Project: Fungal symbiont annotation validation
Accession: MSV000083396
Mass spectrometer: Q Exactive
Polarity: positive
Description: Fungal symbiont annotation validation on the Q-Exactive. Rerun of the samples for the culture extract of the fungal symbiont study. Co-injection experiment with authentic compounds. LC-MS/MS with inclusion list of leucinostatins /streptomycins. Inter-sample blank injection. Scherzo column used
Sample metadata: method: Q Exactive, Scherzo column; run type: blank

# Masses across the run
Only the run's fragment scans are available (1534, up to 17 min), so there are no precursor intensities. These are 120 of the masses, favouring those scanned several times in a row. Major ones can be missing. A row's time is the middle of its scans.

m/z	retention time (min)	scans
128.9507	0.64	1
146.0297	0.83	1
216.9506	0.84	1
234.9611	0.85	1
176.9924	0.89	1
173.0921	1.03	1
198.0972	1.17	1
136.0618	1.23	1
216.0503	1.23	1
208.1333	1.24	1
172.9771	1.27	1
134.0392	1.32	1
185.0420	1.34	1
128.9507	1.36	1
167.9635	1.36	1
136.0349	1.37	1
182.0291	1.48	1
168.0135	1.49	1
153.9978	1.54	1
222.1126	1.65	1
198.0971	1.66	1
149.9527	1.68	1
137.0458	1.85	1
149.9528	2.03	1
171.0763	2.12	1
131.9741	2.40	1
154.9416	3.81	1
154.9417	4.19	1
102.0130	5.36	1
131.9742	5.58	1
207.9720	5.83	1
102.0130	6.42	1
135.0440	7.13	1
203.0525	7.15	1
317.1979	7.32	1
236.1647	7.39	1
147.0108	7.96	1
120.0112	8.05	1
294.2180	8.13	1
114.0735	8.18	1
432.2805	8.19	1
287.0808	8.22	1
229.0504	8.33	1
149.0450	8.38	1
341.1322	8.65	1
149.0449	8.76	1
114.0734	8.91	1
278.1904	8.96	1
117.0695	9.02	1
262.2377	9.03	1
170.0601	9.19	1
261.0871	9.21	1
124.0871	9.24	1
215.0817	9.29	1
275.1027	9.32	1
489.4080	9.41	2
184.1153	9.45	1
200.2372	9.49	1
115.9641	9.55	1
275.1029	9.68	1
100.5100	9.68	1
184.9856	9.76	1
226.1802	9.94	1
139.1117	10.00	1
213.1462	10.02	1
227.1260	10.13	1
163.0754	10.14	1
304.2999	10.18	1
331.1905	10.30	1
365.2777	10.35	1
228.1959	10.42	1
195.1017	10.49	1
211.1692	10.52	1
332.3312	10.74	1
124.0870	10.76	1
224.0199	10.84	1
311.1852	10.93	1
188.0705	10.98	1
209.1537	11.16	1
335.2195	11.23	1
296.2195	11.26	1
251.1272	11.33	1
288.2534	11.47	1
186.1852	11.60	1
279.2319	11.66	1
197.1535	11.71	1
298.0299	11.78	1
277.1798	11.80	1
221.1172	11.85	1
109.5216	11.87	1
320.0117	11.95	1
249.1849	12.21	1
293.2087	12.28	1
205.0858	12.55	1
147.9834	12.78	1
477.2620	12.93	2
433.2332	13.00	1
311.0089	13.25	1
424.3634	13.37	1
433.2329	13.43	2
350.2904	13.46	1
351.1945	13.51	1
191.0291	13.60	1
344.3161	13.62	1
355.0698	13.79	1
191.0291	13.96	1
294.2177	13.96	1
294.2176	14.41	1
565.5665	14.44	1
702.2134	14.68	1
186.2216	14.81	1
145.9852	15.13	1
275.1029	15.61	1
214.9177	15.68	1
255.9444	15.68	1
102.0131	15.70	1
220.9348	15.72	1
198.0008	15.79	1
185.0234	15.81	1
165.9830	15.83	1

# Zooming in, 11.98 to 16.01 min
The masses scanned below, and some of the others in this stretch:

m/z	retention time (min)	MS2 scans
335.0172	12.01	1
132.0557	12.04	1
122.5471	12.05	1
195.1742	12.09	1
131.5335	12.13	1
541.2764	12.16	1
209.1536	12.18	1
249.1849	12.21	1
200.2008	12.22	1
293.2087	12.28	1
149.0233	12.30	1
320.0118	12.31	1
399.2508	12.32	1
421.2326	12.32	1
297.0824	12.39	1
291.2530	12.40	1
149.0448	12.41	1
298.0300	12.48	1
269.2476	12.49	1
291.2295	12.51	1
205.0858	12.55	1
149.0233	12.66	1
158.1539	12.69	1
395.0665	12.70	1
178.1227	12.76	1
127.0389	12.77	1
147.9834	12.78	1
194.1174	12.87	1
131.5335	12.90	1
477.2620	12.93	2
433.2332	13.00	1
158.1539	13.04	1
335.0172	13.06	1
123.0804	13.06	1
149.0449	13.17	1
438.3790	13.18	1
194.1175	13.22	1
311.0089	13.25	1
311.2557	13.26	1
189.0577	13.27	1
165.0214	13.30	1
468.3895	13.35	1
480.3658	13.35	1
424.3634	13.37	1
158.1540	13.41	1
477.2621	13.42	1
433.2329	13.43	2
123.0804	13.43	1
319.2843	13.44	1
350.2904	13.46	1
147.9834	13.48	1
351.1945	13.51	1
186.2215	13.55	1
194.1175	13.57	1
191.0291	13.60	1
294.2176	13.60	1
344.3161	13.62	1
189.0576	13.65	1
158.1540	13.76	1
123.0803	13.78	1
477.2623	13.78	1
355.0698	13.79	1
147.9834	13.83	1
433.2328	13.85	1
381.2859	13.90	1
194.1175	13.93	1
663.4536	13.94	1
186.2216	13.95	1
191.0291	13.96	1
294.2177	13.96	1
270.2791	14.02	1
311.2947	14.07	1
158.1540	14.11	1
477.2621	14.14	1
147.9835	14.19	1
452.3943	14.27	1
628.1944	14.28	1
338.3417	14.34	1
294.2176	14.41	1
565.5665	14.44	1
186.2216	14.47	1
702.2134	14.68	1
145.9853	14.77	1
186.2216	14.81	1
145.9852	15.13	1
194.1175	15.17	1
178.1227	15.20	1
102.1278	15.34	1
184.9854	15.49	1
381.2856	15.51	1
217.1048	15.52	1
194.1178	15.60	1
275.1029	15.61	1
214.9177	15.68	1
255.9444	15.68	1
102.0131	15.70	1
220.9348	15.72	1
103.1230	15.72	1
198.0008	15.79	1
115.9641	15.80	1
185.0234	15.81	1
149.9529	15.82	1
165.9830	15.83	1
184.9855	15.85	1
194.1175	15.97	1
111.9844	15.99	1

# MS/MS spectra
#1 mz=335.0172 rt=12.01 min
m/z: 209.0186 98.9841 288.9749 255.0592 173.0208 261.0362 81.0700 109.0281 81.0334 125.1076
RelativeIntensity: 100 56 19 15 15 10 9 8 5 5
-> Losses from the precursor: C2H6O to 288.9749, SO3 to 255.0592. Tentative formulas, best first: C10H12F3KN2O3P+, score 0.08. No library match.

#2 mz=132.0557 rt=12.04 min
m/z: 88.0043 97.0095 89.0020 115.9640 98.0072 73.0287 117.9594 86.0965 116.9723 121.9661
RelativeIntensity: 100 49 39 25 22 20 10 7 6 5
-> No formula scored well. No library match.

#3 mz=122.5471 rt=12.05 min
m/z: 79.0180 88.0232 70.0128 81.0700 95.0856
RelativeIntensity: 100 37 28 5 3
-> No formula scored well. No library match.

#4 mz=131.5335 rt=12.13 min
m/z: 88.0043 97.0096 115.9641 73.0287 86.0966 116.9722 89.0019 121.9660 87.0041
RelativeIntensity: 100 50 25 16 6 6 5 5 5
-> No formula scored well. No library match.

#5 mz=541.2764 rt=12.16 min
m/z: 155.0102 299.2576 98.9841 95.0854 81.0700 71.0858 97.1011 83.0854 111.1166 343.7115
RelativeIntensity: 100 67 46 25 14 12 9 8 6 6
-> Tentatively the lipid LPI 15:0 (C24H47O12P, [M+H-H2O]+). (p = 0.67).
Peak assignments:
  m/z 71.0858 C5H11+
  m/z 81.0700 C6H9+
  m/z 83.0854 C6H11+
  m/z 95.0854 C7H11+
  m/z 97.1011 C7H13+
  m/z 98.9841 H4O4P+
  m/z 111.1166 C8H15+
  m/z 155.0102 C3H8O5P+
  m/z 299.2576 C18H35O3+

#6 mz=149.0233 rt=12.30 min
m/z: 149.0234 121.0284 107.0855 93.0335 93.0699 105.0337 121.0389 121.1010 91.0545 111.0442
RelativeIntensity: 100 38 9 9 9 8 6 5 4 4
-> The ion is C8H5O3+. (p = 1.00).
Peak assignments:
  m/z 93.0335 C6H5O+ loss of C2O2
  m/z 105.0337 C7H5O+ loss of CO2
  m/z 121.0284 C7H5O2+ loss of CO
  m/z 149.0234 C8H5O3+ (precursor)

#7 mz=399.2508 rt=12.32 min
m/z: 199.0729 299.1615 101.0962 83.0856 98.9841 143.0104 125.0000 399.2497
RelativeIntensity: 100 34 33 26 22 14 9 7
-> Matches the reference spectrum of Tri(butoxyethyl)phosphate. Formula C18H39O7P, ion [M+H]+, structure CCCCOCCOP(=O)(OCCOCCCC)OCCOCCCC. Class: Organic acids and derivatives > Organic phosphoric acids and derivatives.
Peak assignments:
  m/z 83.0856 C6H11+
  m/z 98.9841 H4O4P+
  m/z 101.0962 C6H13O+ from *CCOCCCC
  m/z 125.0000 C2H6O4P+
  m/z 143.0104 C2H8O5P+
  m/z 199.0729 C6H16O5P+
  m/z 299.1615 C12H28O6P+ from *OP(=O)(OCCOCCCC)OCCOCCCC
  m/z 399.2497 C18H40O7P+ (precursor)

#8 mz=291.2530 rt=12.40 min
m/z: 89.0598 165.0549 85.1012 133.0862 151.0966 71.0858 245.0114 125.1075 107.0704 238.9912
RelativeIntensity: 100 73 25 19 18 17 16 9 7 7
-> Ion C16H35O4+, likely [M+H]+ of C16H34O4; structure open. (p = 0.98). Likely class: Organooxygen compounds.
Peak assignments:
  m/z 71.0858 C5H11+
  m/z 85.1012 C6H13+
  m/z 107.0704 C4H11O3+
  m/z 151.0966 C6H15O4+
Structure candidates for C16H34O4 [M+H]+, most likely first:
  2-[2-(2-decoxyethoxy)ethoxy]ethanol, CCCCCCCCCCOCCOCCOCCO, p=0.44
  2-[2-[2-(3-methylnonoxy)ethoxy]ethoxy]ethanol, CCCCCCC(C)CCOCCOCCOCCO, p=0.03
  none of these, p=0.53

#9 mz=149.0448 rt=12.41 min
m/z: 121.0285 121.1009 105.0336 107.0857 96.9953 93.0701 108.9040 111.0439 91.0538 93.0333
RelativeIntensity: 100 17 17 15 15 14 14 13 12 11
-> No formula scored well. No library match.

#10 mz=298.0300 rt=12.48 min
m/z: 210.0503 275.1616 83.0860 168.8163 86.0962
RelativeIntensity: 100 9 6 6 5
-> Tentative formulas, best first: C6H14NNaO9P+, score 0.13. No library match.

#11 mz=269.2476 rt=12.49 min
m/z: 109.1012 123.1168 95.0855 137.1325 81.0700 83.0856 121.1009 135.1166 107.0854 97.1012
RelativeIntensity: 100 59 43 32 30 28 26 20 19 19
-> Ion C17H33O2+, likely [M+H]+ of C17H32O2; structure open. (p = 0.83).
Peak assignments:
  m/z 81.0700 C6H9+
  m/z 83.0856 C6H11+
  m/z 95.0855 C7H11+
  m/z 97.1012 C7H13+
  m/z 107.0854 C8H11+
  m/z 109.1012 C8H13+
  m/z 121.1009 C9H13+
  m/z 123.1168 C9H15+
  m/z 135.1166 C10H15+
  m/z 137.1325 C10H17+

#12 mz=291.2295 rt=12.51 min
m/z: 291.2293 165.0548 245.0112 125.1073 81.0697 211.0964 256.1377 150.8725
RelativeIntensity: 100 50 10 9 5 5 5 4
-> Comes out with scan 11, and together they fit one molecule, C17H32O2, as [M+H]+ there and [M+Na]+ here. The ion is then C17H32NaO2+.

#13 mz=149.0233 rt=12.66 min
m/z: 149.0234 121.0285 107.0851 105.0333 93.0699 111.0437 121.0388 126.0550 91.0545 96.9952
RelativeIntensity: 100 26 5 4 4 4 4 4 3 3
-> The ion is C8H5O3+. (p = 1.00).
Peak assignments:
  m/z 105.0333 C7H5O+ loss of CO2
  m/z 121.0285 C7H5O2+ loss of CO
  m/z 149.0234 C8H5O3+ (precursor)

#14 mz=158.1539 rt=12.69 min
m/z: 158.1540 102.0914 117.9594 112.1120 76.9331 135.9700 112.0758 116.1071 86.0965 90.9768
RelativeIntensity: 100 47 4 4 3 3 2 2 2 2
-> Ion C9H20NO+, likely [M+H]+ of C9H19NO; structure open. (p = 0.95).
Peak assignments:
  m/z 102.0914 C5H12NO+ loss of C4H8
  m/z 112.1120 C7H14N+ loss of C2H6O
  m/z 116.1071 C6H14NO+ loss of C3H6
  m/z 158.1540 C9H20NO+ (precursor)

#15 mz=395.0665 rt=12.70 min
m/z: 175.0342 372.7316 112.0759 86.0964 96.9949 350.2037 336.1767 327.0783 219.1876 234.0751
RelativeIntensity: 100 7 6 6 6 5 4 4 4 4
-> No formula scored well. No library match.

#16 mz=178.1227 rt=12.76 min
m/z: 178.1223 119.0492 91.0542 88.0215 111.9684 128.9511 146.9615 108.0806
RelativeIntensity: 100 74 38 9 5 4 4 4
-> The ion is C11H16NO+. (p = 1.00).
Peak assignments:
  m/z 91.0542 C7H7+ loss of C4H9NO
  m/z 108.0806 C7H10N+ loss of C4H6O
  m/z 119.0492 C8H7O+ loss of C3H9N
  m/z 178.1223 C11H16NO+ (precursor)

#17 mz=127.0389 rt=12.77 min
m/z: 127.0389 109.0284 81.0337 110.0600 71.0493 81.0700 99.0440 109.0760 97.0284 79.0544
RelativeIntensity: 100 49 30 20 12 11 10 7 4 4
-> The ion is C6H7O3+. (p = 1.00).
Peak assignments:
  m/z 71.0493 C4H7O+ loss of C2O2
  m/z 81.0337 C5H5O+ loss of CH2O2
  m/z 97.0284 C5H5O2+ loss of CH2O
  m/z 99.0440 C5H7O2+ loss of CO
  m/z 109.0284 C6H5O2+ loss of H2O
  m/z 127.0389 C6H7O3+ (precursor)

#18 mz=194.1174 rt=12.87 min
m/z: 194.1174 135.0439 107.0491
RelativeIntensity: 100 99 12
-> The ion is C11H16NO2+. (p = 0.99).
Peak assignments:
  m/z 107.0491 C7H7O+ loss of C4H9NO
  m/z 135.0439 C8H7O2+ loss of C3H9N
  m/z 194.1174 C11H16NO2+ (precursor)

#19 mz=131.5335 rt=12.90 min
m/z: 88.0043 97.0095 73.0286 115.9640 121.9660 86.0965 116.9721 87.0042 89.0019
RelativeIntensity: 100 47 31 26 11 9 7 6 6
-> No formula scored well. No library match.

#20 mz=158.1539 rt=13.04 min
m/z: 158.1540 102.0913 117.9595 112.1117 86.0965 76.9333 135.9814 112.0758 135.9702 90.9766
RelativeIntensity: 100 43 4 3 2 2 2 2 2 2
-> Ion C9H20NO+, likely [M+H]+ of C9H19NO; structure open. (p = 0.94).
Peak assignments:
  m/z 86.0965 C5H12N+ loss of C4H8O
  m/z 102.0913 C5H12NO+ loss of C4H8
  m/z 112.1117 C7H14N+ loss of C2H6O
  m/z 158.1540 C9H20NO+ (precursor)

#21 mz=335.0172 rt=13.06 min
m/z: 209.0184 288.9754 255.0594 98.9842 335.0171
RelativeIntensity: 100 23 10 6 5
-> Losses from the precursor: C2H6O to 288.9754, SO3 to 255.0594. No formula scored well. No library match.

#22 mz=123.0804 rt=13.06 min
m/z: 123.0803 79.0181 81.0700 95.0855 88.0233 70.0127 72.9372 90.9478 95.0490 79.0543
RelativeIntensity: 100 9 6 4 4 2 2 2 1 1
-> Ion C8H11O+, likely [M+H]+ of C8H10O; structure open. (p = 0.97).
Peak assignments:
  m/z 79.0181 C5H3O+ loss of C3H8
  m/z 79.0543 C6H7+ loss of C2H4O
  m/z 81.0700 C6H9+ loss of C2H2O
  m/z 95.0490 C6H7O+ loss of C2H4
  m/z 95.0855 C7H11+ loss of CO
  m/z 123.0803 C8H11O+ (precursor)
Structure candidates for C8H10O [M+H]+, most likely first:
  4-Ethylphenol, CCc1ccc(O)cc1, p=0.13
  1-Phenylethanol, CC(O)c1ccccc1, p=0.05
  2-Methylbenzyl alcohol, Cc1ccccc1CO, p=0.04
  2,6-Xylenol, Cc1cccc(C)c1O, p=0.03
  none of these, p=0.75

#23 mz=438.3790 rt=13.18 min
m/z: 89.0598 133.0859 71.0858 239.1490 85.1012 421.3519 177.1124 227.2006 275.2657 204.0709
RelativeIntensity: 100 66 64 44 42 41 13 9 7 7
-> Ion C23H52NO6+, likely [M+NH4]+ of C23H48O6; structure open. (p = 0.96). Likely class: Organooxygen compounds.
Peak assignments:
  m/z 71.0858 C5H11+
  m/z 85.1012 C6H13+
  m/z 227.2006 C14H27O2+
  m/z 239.1490 C10H23O6+
  m/z 421.3519 C23H49O6+ loss of NH3

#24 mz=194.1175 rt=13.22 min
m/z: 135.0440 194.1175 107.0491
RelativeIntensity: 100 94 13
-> The ion is C11H16NO2+. (p = 1.00).
Peak assignments:
  m/z 107.0491 C7H7O+ loss of C4H9NO
  m/z 135.0440 C8H7O2+ loss of C3H9N
  m/z 194.1175 C11H16NO2+ (precursor)

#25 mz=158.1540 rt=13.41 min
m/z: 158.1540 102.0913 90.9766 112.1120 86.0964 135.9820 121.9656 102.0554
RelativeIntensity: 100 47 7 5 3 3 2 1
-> Ion C9H20NO+, likely [M+H]+ of C9H19NO; structure open. (p = 0.92).
Peak assignments:
  m/z 86.0964 C5H12N+ loss of C4H8O
  m/z 102.0913 C5H12NO+ loss of C4H8
  m/z 112.1120 C7H14N+ loss of C2H6O
  m/z 158.1540 C9H20NO+ (precursor)
Structure candidates for C9H19NO [M+H]+, most likely first:
  3-methyl-N-(2-methylpropyl)butanamide, CC(C)CNC(=O)CC(C)C, p=0.04
  N,N-dibutylformamide, CCCCN(C=O)CCCC, p=0.04
  N-(2-methylpropyl)pentanamide, CCCCC(=O)NCC(C)C, p=0.04
  none of these, p=0.88

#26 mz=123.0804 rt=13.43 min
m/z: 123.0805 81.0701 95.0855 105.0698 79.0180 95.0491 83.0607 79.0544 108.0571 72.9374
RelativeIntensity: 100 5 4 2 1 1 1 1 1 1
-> The ion is C8H11O+. (p = 1.00).
Peak assignments:
  m/z 79.0180 C5H3O+ loss of C3H8
  m/z 79.0544 C6H7+ loss of C2H4O
  m/z 81.0701 C6H9+ loss of C2H2O
  m/z 95.0491 C6H7O+ loss of C2H4
  m/z 95.0855 C7H11+ loss of CO
  m/z 105.0698 C8H9+ loss of H2O
  m/z 108.0571 C7H8O+•
  m/z 123.0805 C8H11O+ (precursor)

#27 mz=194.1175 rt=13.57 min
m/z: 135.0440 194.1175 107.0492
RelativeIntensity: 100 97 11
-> The ion is C11H16NO2+. (p = 1.00).
Peak assignments:
  m/z 107.0492 C7H7O+ loss of C4H9NO
  m/z 135.0440 C8H7O2+ loss of C3H9N
  m/z 194.1175 C11H16NO2+ (precursor)

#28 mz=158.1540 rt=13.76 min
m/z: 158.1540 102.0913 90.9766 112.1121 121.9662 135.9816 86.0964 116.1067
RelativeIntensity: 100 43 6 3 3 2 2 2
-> Ion C9H20NO+, likely [M+H]+ of C9H19NO; structure open. (p = 0.93).
Peak assignments:
  m/z 102.0913 C5H12NO+ loss of C4H8
  m/z 112.1121 C7H14N+ loss of C2H6O
  m/z 158.1540 C9H20NO+ (precursor)
Structure candidates for C9H19NO [M+H]+, most likely first:
  3-methyl-N-(2-methylpropyl)butanamide, CC(C)CNC(=O)CC(C)C, p=0.04
  N,N-dibutylformamide, CCCCN(C=O)CCCC, p=0.04
  N-(2-methylpropyl)pentanamide, CCCCC(=O)NCC(C)C, p=0.04
  none of these, p=0.88

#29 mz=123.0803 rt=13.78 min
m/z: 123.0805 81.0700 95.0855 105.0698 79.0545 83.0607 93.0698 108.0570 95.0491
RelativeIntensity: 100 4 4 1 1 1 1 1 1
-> The ion is C8H11O+. (p = 1.00).
Peak assignments:
  m/z 79.0545 C6H7+ loss of C2H4O
  m/z 81.0700 C6H9+ loss of C2H2O
  m/z 93.0698 C7H9+ loss of CH2O
  m/z 95.0491 C6H7O+ loss of C2H4
  m/z 95.0855 C7H11+ loss of CO
  m/z 105.0698 C8H9+ loss of H2O
  m/z 108.0570 C7H8O+•
  m/z 123.0805 C8H11O+ (precursor)

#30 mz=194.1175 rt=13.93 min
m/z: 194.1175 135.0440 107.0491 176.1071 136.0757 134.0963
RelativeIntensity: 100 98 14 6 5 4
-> The ion is C11H16NO2+. (p = 0.99).
Peak assignments:
  m/z 107.0491 C7H7O+ loss of C4H9NO
  m/z 135.0440 C8H7O2+ loss of C3H9N
  m/z 136.0757 C8H10NO+ loss of C3H6O
  m/z 176.1071 C11H14NO+ loss of H2O
  m/z 194.1175 C11H16NO2+ (precursor)

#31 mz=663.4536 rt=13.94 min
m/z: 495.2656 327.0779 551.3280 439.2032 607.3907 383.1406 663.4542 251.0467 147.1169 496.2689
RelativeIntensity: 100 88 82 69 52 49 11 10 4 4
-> Level 3: C42H63O4P | [M+H]+ | Tris(2,4-di-tert-butylphenyl)phosphate or isomer | CC(C)(C)c1cc(C(C)(C)C)ccc1OP(=O)(Oc1ccc(C(C)(C)C)cc1C(C)(C)C)Oc1ccc(C(C)(C)C)cc1C(C)(C)C. Compound class: Organic phosphoric acids and derivatives.
Peak assignments:
  m/z 327.0779 C18H16O4P+
  m/z 383.1406 C22H24O4P+
  m/z 439.2032 C26H32O4P+
  m/z 495.2656 C30H40O4P+
  m/z 551.3280 C34H48O4P+
  m/z 607.3907 C38H56O4P+ loss of C4H8
  m/z 663.4542 C42H64O4P+ (precursor)

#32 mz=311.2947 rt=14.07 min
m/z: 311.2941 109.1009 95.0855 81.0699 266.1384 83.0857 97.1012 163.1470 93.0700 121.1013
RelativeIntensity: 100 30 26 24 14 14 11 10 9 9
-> Ion C20H39O2+, likely [M+H]+ of C20H38O2; structure open. (p = 0.91).
Peak assignments:
  m/z 81.0699 C6H9+
  m/z 83.0857 C6H11+
  m/z 93.0700 C7H9+
  m/z 95.0855 C7H11+
  m/z 97.1012 C7H13+
  m/z 109.1009 C8H13+
  m/z 121.1013 C9H13+
  m/z 311.2941 C20H39O2+ (precursor)
Structure candidates for C20H38O2 [M+H]+, most likely first:
  oleyl acetate, CCCCCCCCC=CCCCCCCCCOC(C)=O, p=0.19
  Vaccenyl acetate, CCCCCCC=CCCCCCCCCCCOC(C)=O, p=0.04
  none of these, p=0.77

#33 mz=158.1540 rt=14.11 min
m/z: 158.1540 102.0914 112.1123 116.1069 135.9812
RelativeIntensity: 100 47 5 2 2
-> Ion C9H20NO+, likely [M+H]+ of C9H19NO; structure open. (p = 0.95).
Peak assignments:
  m/z 102.0914 C5H12NO+ loss of C4H8
  m/z 112.1123 C7H14N+ loss of C2H6O
  m/z 158.1540 C9H20NO+ (precursor)

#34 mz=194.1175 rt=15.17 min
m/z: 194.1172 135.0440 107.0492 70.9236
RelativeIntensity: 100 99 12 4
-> The ion is C11H16NO2+. (p = 0.99).
Peak assignments:
  m/z 107.0492 C7H7O+ loss of C4H9NO
  m/z 135.0440 C8H7O2+ loss of C3H9N
  m/z 194.1172 C11H16NO2+ (precursor)

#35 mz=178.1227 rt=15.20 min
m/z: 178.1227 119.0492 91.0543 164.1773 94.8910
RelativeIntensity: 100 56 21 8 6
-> The ion is C11H16NO+. (p = 1.00).
Peak assignments:
  m/z 91.0543 C7H7+ loss of C4H9NO
  m/z 119.0492 C8H7O+ loss of C3H9N
  m/z 178.1227 C11H16NO+ (precursor)

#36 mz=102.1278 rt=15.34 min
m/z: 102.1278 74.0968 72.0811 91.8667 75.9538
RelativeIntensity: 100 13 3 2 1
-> Ion C6H16N+, likely [M+H]+ of C6H15N; structure open. (p = 0.98). Likely class: Organonitrogen compounds.
Peak assignments:
  m/z 72.0811 C4H10N+ loss of C2H6
  m/z 74.0968 C4H12N+ loss of C2H4
  m/z 102.1278 C6H16N+ (precursor)
Structure candidates for C6H15N [M+H]+, most likely first:
  Triethylamine, CCN(CC)CC, p=0.49
  hexylamine, CCCCCCN, p=0.12
  none of these, p=0.39

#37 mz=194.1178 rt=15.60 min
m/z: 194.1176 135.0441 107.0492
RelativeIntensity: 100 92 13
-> The ion is C11H16NO2+. (p = 0.98).
Peak assignments:
  m/z 107.0492 C7H7O+ loss of C4H9NO
  m/z 135.0441 C8H7O2+ loss of C3H9N
  m/z 194.1176 C11H16NO2+ (precursor)

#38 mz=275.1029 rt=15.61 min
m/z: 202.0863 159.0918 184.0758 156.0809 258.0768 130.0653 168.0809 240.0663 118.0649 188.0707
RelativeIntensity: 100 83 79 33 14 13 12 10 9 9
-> Formula only (level 4): C14H14N2O4, [M+H]+.
Peak assignments:
  m/z 118.0649 C8H8N+
  m/z 130.0653 C9H8N+
  m/z 156.0809 C11H10N+
  m/z 159.0918 C10H11N2+
  m/z 168.0809 C12H10N+
  m/z 184.0758 C12H10NO+ loss of C2H5NO3
  m/z 188.0707 C11H10NO2+ loss of C3H5NO2
  m/z 202.0863 C12H12NO2+ loss of C2H3NO2
  m/z 240.0663 C14H10NO3+ loss of H2O + NH3
  m/z 258.0768 C14H12NO4+ loss of NH3

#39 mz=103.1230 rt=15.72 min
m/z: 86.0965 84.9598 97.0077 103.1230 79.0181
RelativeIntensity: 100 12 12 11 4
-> Ion C5H15N2+, likely [M+H]+ of C5H14N2; structure open. (p = 0.99). Likely class: Organonitrogen compounds.
Peak assignments:
  m/z 86.0965 C5H12N+ loss of NH3
  m/z 103.1230 C5H15N2+ (precursor)
Structure candidates for C5H14N2 [M+H]+, most likely first:
  Cadaverine, NCCCCCN, p=0.32
  Dimethylaminopropylamine, CN(C)CCCN, p=0.06
  none of these, p=0.62

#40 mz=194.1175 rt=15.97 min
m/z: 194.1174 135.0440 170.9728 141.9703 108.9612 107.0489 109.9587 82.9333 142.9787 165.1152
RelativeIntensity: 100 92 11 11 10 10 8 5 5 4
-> The ion is C11H16NO2+. (p = 0.96).
Peak assignments:
  m/z 107.0489 C7H7O+ loss of C4H9NO
  m/z 135.0440 C8H7O2+ loss of C3H9N
  m/z 194.1174 C11H16NO2+ (precursor)
Structure candidates for C11H16NO2 [M]+, most likely first:
  (4-carboxyphenyl)methyl-trimethylazanium, C[N+](C)(C)Cc1ccc(C(=O)O)cc1, p=0.49
  none of these, p=0.51

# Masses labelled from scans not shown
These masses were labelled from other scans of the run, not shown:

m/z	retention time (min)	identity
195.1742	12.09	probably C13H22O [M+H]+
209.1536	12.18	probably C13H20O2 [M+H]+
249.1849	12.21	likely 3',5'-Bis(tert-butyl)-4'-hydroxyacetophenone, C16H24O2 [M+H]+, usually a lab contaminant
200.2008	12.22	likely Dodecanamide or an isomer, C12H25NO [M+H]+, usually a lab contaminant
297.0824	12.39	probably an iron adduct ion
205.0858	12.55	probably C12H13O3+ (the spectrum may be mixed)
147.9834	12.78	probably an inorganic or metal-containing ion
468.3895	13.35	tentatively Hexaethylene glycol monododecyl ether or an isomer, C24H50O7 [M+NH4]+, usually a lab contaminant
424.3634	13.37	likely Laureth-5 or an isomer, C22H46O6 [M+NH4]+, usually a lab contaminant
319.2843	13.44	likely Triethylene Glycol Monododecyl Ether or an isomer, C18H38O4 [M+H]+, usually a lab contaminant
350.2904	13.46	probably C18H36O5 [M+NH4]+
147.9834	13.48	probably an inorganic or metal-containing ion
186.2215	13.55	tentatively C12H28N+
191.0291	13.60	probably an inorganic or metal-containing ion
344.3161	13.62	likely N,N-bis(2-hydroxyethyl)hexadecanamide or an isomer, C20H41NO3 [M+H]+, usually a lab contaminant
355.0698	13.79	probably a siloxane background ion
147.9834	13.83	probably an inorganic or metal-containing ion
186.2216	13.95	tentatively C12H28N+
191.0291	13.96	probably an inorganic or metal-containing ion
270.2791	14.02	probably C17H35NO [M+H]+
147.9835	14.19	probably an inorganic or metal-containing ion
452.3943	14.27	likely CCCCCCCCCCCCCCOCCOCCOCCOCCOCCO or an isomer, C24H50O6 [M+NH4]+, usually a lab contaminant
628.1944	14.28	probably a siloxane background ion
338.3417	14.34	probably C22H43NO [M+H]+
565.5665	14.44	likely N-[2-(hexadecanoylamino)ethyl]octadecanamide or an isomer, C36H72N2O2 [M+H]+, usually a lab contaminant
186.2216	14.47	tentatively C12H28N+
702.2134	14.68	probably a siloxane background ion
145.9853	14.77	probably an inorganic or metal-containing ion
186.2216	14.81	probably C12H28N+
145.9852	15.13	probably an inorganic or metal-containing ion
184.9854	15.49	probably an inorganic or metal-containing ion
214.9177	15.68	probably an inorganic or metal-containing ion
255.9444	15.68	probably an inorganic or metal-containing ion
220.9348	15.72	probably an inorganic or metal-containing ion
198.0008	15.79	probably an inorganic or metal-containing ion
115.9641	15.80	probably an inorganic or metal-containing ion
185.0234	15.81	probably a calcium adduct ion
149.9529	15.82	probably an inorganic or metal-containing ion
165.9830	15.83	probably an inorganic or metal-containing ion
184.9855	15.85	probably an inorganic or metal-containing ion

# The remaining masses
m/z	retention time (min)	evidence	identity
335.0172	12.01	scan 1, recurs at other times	unassigned (perhaps background, or a peak's tail)
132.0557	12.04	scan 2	unassigned
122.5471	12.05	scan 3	unassigned
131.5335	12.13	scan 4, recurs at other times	unassigned (perhaps background, or a peak's tail)
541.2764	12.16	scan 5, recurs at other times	tentatively LPI 15:0, C24H47O12P [M+H-H2O]+ (perhaps background, or a peak's tail)
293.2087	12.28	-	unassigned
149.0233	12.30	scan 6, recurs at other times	C8H5O3+ (perhaps background, or a peak's tail)
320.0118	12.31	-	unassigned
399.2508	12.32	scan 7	putatively Tri(butoxyethyl)phosphate, C18H39O7P [M+H]+, usually a lab contaminant
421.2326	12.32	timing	probably [M+Na]+ of the molecule that gives 399.2508 (putatively Tri(butoxyethyl)phosphate), usually a lab contaminant
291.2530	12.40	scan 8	probably C16H34O4 [M+H]+
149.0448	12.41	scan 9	unassigned
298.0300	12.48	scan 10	unassigned
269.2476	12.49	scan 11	probably C17H32O2 [M+H]+
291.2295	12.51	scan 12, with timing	probably [M+Na]+ of the molecule that gives 269.2476 (C17H32O2)
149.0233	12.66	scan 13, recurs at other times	C8H5O3+ (perhaps background, or a peak's tail)
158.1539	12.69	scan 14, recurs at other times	probably C9H19NO [M+H]+ (perhaps background, or a peak's tail)
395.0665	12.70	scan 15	unassigned
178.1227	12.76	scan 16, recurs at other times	C11H16NO+ (perhaps background, or a peak's tail)
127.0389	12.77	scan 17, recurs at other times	C6H7O3+ (perhaps background, or a peak's tail)
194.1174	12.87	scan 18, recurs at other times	C11H16NO2+ (perhaps background, or a peak's tail)
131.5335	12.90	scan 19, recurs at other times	unassigned (perhaps background, or a peak's tail)
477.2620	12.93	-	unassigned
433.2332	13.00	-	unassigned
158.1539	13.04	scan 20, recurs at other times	probably C9H19NO [M+H]+ (perhaps background, or a peak's tail)
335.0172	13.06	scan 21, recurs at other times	unassigned (perhaps background, or a peak's tail)
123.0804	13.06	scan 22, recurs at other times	probably C8H10O [M+H]+ (perhaps background, or a peak's tail)
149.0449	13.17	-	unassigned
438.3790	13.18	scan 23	probably C23H48O6 [M+NH4]+
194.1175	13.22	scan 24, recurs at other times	C11H16NO2+ (perhaps background, or a peak's tail)
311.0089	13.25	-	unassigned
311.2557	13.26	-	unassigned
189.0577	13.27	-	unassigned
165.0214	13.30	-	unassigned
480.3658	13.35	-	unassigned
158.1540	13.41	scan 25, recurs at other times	probably C9H19NO [M+H]+ (perhaps background, or a peak's tail)
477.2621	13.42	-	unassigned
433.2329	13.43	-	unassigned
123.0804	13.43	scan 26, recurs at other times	C8H11O+ (perhaps background, or a peak's tail)
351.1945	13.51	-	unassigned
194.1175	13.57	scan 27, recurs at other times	C11H16NO2+ (perhaps background, or a peak's tail)
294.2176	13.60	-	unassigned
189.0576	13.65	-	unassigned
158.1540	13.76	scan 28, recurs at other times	probably C9H19NO [M+H]+ (perhaps background, or a peak's tail)
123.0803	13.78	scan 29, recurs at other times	C8H11O+ (perhaps background, or a peak's tail)
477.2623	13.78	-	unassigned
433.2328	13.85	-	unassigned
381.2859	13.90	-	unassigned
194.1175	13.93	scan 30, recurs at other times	C11H16NO2+ (perhaps background, or a peak's tail)
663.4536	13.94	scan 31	tentatively Tris(2,4-di-tert-butylphenyl)phosphate or an isomer, C42H63O4P [M+H]+, usually a lab contaminant
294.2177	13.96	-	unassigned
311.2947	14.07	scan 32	probably C20H38O2 [M+H]+
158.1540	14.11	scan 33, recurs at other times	probably C9H19NO [M+H]+ (perhaps background, or a peak's tail)
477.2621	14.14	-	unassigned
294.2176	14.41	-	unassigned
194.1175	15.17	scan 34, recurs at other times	C11H16NO2+ (perhaps background, or a peak's tail)
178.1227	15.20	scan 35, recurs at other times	C11H16NO+ (perhaps background, or a peak's tail)
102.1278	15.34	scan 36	probably C6H15N [M+H]+
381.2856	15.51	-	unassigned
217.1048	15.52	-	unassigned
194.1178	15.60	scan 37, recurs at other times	C11H16NO2+ (perhaps background, or a peak's tail)
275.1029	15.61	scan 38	probably C14H14N2O4 [M+H]+
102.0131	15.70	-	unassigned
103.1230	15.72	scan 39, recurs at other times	probably C5H14N2 [M+H]+ (perhaps background, or a peak's tail)
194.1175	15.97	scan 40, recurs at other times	C11H16NO2+ (perhaps background, or a peak's tail)
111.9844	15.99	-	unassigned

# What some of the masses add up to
- At 12.32 min, 2 masses probably come from one molecule, putatively Tri(butoxyethyl)phosphate (C18H39O7P), usually a lab contaminant: 399.2508 [M+H]+ and 421.2326 [M+Na]+.
- At 12.49 min, 2 masses probably come from one molecule, C17H32O2: 269.2476 [M+H]+ and 291.2295 [M+Na]+.